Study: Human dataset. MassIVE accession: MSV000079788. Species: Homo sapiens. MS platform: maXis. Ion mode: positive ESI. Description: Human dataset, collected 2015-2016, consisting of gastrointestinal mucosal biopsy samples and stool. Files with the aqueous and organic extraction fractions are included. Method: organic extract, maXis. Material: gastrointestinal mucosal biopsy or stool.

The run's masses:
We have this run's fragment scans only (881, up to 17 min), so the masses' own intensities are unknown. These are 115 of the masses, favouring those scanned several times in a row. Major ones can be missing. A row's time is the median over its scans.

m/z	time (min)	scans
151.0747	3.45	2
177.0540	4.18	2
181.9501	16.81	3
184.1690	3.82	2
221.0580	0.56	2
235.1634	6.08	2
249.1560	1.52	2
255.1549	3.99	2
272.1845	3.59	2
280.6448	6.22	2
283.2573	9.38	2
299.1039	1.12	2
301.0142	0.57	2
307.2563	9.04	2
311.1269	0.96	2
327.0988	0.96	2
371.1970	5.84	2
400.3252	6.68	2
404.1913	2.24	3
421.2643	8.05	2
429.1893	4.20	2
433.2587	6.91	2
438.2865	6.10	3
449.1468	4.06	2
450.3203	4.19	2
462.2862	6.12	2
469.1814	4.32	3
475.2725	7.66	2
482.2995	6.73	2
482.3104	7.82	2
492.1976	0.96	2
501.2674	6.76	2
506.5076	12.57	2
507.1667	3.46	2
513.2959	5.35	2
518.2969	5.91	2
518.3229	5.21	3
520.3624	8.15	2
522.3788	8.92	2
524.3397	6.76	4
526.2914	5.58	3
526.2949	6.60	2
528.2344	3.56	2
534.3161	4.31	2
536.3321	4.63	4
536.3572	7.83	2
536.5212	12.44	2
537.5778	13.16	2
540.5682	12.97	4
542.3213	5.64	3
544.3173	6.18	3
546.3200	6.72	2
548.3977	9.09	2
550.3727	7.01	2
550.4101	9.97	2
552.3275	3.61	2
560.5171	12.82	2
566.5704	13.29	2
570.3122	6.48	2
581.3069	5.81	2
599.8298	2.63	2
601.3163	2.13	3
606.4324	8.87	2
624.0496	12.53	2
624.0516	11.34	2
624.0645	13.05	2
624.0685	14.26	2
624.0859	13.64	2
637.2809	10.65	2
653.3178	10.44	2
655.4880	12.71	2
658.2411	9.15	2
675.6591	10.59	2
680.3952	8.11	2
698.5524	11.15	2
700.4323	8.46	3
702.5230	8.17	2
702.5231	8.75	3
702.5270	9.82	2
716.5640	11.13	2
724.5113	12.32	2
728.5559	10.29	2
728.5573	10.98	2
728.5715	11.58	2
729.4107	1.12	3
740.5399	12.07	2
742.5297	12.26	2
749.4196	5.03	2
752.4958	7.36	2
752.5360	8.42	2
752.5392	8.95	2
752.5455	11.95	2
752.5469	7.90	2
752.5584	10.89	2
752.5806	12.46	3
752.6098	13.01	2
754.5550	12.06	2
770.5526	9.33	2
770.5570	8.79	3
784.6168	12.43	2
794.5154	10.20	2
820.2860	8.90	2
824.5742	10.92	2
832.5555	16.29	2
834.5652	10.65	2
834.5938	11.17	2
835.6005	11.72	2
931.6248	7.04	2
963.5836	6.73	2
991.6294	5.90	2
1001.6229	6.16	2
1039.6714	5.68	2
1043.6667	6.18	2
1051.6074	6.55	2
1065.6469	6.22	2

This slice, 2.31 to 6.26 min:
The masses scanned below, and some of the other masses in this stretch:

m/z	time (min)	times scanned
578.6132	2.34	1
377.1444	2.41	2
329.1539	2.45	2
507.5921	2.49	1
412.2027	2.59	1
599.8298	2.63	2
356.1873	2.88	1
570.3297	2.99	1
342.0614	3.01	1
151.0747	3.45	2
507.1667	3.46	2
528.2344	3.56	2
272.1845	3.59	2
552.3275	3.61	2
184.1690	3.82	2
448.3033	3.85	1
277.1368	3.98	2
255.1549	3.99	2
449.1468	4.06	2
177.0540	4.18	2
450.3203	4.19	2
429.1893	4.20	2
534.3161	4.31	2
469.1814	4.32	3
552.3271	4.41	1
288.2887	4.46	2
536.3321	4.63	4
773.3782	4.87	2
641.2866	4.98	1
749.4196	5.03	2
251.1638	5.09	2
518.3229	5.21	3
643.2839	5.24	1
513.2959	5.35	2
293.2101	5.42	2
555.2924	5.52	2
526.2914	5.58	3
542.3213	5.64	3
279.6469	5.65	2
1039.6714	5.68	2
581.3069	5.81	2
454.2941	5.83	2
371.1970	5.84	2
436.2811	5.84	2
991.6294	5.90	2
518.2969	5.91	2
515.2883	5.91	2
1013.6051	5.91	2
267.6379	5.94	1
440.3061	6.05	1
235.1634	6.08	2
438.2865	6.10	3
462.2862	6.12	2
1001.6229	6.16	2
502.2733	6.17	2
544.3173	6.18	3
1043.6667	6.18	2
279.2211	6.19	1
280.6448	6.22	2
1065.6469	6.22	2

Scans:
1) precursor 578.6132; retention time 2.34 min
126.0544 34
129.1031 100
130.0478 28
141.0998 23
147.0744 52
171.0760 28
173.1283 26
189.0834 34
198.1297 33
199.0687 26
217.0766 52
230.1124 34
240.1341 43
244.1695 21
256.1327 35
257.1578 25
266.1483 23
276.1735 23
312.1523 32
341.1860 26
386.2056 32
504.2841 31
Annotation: Small ions: 147.0744 C5H11N2O3+, 129.1031 C6H13N2O+.

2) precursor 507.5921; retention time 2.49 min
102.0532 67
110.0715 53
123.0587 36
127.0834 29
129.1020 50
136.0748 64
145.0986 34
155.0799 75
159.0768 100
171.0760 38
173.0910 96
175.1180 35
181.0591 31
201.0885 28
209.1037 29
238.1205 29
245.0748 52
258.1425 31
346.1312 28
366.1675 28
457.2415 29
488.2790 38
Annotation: Small ions: 102.0532 C4H8NO2+.

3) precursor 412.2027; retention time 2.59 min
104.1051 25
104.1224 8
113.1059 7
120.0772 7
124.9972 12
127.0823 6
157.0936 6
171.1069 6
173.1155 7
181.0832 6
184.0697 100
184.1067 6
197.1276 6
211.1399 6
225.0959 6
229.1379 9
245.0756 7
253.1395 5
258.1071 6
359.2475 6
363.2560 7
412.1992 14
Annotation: Small ions: 113.1059 C6H13N2+, 104.1051 C5H14NO+.

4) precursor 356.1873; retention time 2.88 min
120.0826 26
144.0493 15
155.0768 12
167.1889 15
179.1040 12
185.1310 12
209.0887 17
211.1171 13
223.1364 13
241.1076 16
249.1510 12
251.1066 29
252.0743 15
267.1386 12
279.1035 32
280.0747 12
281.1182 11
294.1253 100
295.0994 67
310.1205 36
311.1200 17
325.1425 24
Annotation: Ion formula C21H26NO4+; adduct and structure open. Much of the strong signal is not assigned to this ion.

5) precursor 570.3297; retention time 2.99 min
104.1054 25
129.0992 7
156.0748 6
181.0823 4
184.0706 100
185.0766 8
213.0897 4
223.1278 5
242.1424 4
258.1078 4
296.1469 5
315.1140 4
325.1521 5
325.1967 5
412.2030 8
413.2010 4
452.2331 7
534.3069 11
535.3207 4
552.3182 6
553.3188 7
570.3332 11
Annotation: Neutral losses: 2 H2O to 534.3069. Small ions: 104.1054 C5H14NO+.

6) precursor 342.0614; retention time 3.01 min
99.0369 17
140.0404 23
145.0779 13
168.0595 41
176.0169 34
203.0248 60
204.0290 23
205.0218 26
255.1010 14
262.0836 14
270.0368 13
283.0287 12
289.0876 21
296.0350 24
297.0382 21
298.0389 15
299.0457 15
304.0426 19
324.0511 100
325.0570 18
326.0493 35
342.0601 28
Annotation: Neutral losses: H2O to 324.0511, CH3NO to 297.0382.

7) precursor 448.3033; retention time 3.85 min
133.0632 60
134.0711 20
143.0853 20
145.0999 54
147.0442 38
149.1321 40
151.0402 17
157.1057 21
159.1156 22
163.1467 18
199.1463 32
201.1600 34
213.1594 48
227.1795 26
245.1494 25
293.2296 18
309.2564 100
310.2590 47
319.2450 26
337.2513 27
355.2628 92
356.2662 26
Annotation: Ion C26H42NO5+, likely [M+H]+ of C26H41NO5; structure open. Likely class: Steroids and steroid derivatives.
Ranked candidates for C26H41NO5 [M+H]+: CC(CCC(=O)NCC(=O)O)C1CCC2C3CCC4CC(O)CCC4(C)C3CC(=O)C12C (in silico): 12%; something else: 88%
Peak formulas, by exact mass: 133.0632 = C9H9O+; 143.0853 = C11H11+; 145.0999 = C11H13+; 147.0442 = C9H7O2+; 149.1321 = C11H17+; 159.1156 = C12H15+; 163.1467 = C12H19+; 199.1463 = C15H19+; 227.1795 = C17H23+; 293.2296 = C15H33O5+ (loss of C11H9N); 309.2564 = C23H33+ (loss of C3H9NO5); 319.2450 = C17H35O5+ (loss of C9H7N); 337.2513 = C24H33O+; 355.2628 = C24H35O2+ (loss of C2H7NO3)

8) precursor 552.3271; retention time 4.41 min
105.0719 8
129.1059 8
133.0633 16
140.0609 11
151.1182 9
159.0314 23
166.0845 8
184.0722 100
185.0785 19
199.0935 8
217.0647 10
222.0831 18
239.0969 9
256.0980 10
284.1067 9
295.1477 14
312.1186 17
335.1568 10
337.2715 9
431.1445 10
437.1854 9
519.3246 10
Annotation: Best ion formula, uncertain: C26H51NO9P+. This ion alone may not settle the call.
Peak formulas, by exact mass: 133.0633 = C9H9O+; 166.0845 = C9H12NO2+; 184.0722 = C5H15NO4P+; 217.0647 = C16H9O+; 256.0980 = C15H14NO3+; 295.1477 = C23H19+; 312.1186 = C11H23NO7P+; 337.2715 = C21H37O3+

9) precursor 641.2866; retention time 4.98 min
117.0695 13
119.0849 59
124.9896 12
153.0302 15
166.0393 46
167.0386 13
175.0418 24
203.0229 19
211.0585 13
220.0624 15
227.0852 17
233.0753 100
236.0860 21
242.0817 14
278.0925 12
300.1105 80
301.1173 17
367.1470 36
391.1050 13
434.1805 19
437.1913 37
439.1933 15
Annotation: Small ions: 119.0849 C9H11+, 117.0695 C9H9+. Tentative formulas, best first: C37H41N2O8+, score 0.09.

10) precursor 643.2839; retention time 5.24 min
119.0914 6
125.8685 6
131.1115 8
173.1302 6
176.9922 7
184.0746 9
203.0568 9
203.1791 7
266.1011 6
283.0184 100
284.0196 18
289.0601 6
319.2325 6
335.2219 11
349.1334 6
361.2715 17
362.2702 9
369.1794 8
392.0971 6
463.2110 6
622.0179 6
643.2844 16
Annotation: Likely the lipid LPI 20:4 (C29H49O12P, [M+Na]+).
Peak formulas, by exact mass: 176.9922 = C3H7NaO5P+; 203.1791 = C15H23+; 335.2219 = C20H31O4+; 643.2844 = precursor

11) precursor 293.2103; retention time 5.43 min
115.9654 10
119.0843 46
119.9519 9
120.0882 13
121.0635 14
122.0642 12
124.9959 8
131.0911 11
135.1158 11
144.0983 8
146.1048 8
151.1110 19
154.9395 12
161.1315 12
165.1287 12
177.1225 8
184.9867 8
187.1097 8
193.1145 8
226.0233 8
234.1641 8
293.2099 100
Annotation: Best ion formula, uncertain: C18H29O3+.

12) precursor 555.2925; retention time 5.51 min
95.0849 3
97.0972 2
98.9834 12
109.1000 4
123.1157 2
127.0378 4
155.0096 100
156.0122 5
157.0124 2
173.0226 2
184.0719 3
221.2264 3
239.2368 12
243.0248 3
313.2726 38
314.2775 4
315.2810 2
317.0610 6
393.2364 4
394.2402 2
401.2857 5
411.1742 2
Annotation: Likely the lipid LPI 16:0 (C25H49O12P, [M+H-H2O]+).
Peak formulas, by exact mass: 98.9834 = H4O4P+; 109.1000 = C8H13+; 127.0378 = C6H7O3+; 155.0096 = C3H8O5P+; 239.2368 = C16H31O+; 313.2726 = C19H37O3+; 317.0610 = C9H18O10P+; 401.2857 = C22H41O6+ (loss of C3H7O5P)

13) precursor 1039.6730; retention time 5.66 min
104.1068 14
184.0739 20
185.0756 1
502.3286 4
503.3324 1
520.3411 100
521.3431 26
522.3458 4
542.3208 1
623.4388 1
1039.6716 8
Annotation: Best ion formula, uncertain: C52H101N2O14P2+. Much of the strong signal is not assigned to this ion.

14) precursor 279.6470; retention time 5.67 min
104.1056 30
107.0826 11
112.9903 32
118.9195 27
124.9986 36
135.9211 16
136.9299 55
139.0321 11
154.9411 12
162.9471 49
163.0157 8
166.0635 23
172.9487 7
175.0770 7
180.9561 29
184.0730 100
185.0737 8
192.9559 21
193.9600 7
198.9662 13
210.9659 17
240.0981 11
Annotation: No confident match or formula.

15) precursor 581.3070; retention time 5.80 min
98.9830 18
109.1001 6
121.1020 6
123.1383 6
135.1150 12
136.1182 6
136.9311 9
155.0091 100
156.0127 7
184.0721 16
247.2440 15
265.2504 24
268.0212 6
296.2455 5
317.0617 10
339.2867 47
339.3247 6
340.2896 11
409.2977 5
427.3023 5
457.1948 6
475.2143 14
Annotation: Likely the lipid LPI 18:1 (C27H51O12P, [M+H-H2O]+).
Peak formulas, by exact mass: 98.9830 = H4O4P+; 109.1001 = C8H13+; 121.1020 = C9H13+; 135.1150 = C10H15+; 155.0091 = C3H8O5P+; 265.2504 = C18H33O+; 339.2867 = C21H39O3+; 339.3247 = C22H43O2+; 427.3023 = C24H43O6+ (loss of C3H7O5P)

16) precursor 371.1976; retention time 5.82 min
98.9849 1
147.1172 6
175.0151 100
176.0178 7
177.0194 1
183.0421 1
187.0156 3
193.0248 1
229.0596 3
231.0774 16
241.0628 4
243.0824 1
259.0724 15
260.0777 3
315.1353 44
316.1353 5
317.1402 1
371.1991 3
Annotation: Ion C19H32O5P+, likely [M+H]+ of C19H31O5P; structure open.
Ranked candidates for C19H31O5P [M+H]+: CC1(CO)COP(=O)(Oc2ccc(C(C)(C)C)cc2C(C)(C)C)OC1 (in silico): 15%; something else: 85%
Peak formulas, by exact mass: 147.1172 = C11H15+; 175.0151 = C6H8O4P+ (loss of C13H24O); 231.0774 = C10H16O4P+ (loss of C9H16O); 259.0724 = C11H16O5P+ (loss of C8H16); 315.1353 = C15H24O5P+ (loss of C4H8); 371.1991 = precursor

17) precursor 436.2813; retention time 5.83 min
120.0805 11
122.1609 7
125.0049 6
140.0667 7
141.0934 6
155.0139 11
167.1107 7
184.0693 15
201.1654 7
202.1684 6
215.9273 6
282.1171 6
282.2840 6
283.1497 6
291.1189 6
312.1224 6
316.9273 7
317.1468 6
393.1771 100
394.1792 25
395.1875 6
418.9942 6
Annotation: Best ion formula, uncertain: C21H43NO6P+. A better scan would help confirm this. Much of the strong signal is not assigned to this ion.

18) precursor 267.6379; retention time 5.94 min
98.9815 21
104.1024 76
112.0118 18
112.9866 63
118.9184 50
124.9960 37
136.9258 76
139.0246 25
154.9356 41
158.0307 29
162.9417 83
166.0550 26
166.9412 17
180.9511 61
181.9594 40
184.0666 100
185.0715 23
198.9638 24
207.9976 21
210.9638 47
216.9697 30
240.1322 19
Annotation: No confident match or formula.

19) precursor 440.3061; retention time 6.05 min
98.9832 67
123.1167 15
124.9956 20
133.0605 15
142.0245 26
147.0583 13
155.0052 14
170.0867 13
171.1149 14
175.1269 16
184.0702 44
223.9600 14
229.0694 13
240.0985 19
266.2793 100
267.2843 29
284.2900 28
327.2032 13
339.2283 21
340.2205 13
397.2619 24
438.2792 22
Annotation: Small ions: 123.1167 C9H15+.

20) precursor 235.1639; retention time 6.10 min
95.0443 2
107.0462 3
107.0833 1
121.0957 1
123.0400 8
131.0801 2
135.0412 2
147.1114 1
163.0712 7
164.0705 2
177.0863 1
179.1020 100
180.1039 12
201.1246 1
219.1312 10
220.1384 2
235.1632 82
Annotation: Neutral losses: C4H8 to 179.1020. Tentative formulas, best first: C10H23N2O4+, score 0.24.

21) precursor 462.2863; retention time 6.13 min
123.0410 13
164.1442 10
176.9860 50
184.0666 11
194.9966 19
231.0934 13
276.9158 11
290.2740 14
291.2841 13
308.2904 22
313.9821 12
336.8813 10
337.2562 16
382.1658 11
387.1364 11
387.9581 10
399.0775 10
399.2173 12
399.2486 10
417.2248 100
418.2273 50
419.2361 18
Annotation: Neutral losses: C2H7N to 417.2248. Small ions: 164.1442 C11H18N+.

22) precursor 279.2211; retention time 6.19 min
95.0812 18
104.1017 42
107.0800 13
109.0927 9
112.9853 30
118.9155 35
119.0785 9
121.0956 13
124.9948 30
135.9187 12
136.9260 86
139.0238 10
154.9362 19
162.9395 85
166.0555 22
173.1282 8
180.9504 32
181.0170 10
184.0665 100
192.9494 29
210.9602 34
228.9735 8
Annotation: Unknown.

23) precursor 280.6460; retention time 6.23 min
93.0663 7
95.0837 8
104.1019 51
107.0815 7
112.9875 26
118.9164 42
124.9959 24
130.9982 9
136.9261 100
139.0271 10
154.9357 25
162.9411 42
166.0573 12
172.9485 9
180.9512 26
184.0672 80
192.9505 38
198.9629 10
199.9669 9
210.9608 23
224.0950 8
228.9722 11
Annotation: Likely inorganic or metal-containing ion.

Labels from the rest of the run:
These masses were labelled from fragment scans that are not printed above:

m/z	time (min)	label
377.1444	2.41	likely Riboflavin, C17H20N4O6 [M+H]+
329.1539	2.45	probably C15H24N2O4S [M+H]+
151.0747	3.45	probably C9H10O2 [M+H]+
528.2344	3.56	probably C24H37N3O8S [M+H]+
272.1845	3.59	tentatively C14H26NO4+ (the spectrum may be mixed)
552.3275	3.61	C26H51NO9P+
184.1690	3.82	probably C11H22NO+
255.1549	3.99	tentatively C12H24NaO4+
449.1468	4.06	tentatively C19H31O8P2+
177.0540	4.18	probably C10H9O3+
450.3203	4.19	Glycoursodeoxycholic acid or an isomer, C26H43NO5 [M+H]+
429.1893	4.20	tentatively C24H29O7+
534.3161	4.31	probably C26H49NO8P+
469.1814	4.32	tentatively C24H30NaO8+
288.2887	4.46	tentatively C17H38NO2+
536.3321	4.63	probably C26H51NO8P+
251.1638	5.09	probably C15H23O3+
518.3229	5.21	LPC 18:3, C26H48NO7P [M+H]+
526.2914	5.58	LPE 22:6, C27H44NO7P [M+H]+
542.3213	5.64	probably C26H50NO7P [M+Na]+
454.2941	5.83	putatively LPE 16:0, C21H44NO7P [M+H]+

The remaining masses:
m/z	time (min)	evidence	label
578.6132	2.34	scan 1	unknown
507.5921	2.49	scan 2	unknown
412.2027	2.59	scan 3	unknown
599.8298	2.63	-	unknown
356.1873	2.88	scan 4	probably C21H26NO4+ (the spectrum may be mixed)
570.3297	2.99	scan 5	unknown
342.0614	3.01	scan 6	unknown
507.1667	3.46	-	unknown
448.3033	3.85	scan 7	probably C26H41NO5 [M+H]+
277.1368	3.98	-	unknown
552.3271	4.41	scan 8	tentatively C26H51NO9P+
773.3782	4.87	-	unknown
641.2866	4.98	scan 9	unknown
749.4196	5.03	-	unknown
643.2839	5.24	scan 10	likely LPI 20:4, C29H49O12P [M+Na]+
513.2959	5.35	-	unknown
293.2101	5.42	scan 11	tentatively C18H29O3+
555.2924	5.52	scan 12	likely LPI 16:0, C25H49O12P [M+H-H2O]+
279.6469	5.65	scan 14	unknown
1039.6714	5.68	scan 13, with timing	probably [2M+H]+ of the molecule that gives 542.3213 (C26H50NO7P)
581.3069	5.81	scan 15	likely LPI 18:1, C27H51O12P [M+H-H2O]+
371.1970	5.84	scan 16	probably C19H31O5P [M+H]+
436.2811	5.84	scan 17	tentatively C21H43NO6P+ (the spectrum may be mixed)
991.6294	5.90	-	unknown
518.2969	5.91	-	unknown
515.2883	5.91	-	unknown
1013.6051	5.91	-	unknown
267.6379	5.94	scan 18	unknown
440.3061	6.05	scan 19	unknown
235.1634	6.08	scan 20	unknown
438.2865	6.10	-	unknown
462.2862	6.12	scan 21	unknown
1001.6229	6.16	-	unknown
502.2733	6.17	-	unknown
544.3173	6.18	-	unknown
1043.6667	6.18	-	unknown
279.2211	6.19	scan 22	unknown
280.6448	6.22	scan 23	probably an inorganic or metal-containing ion
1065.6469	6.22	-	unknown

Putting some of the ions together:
- At 5.64 min, 2 masses probably come from one molecule, C26H50NO7P: 542.3213 [M+Na]+ and 1039.6714 [2M+H]+.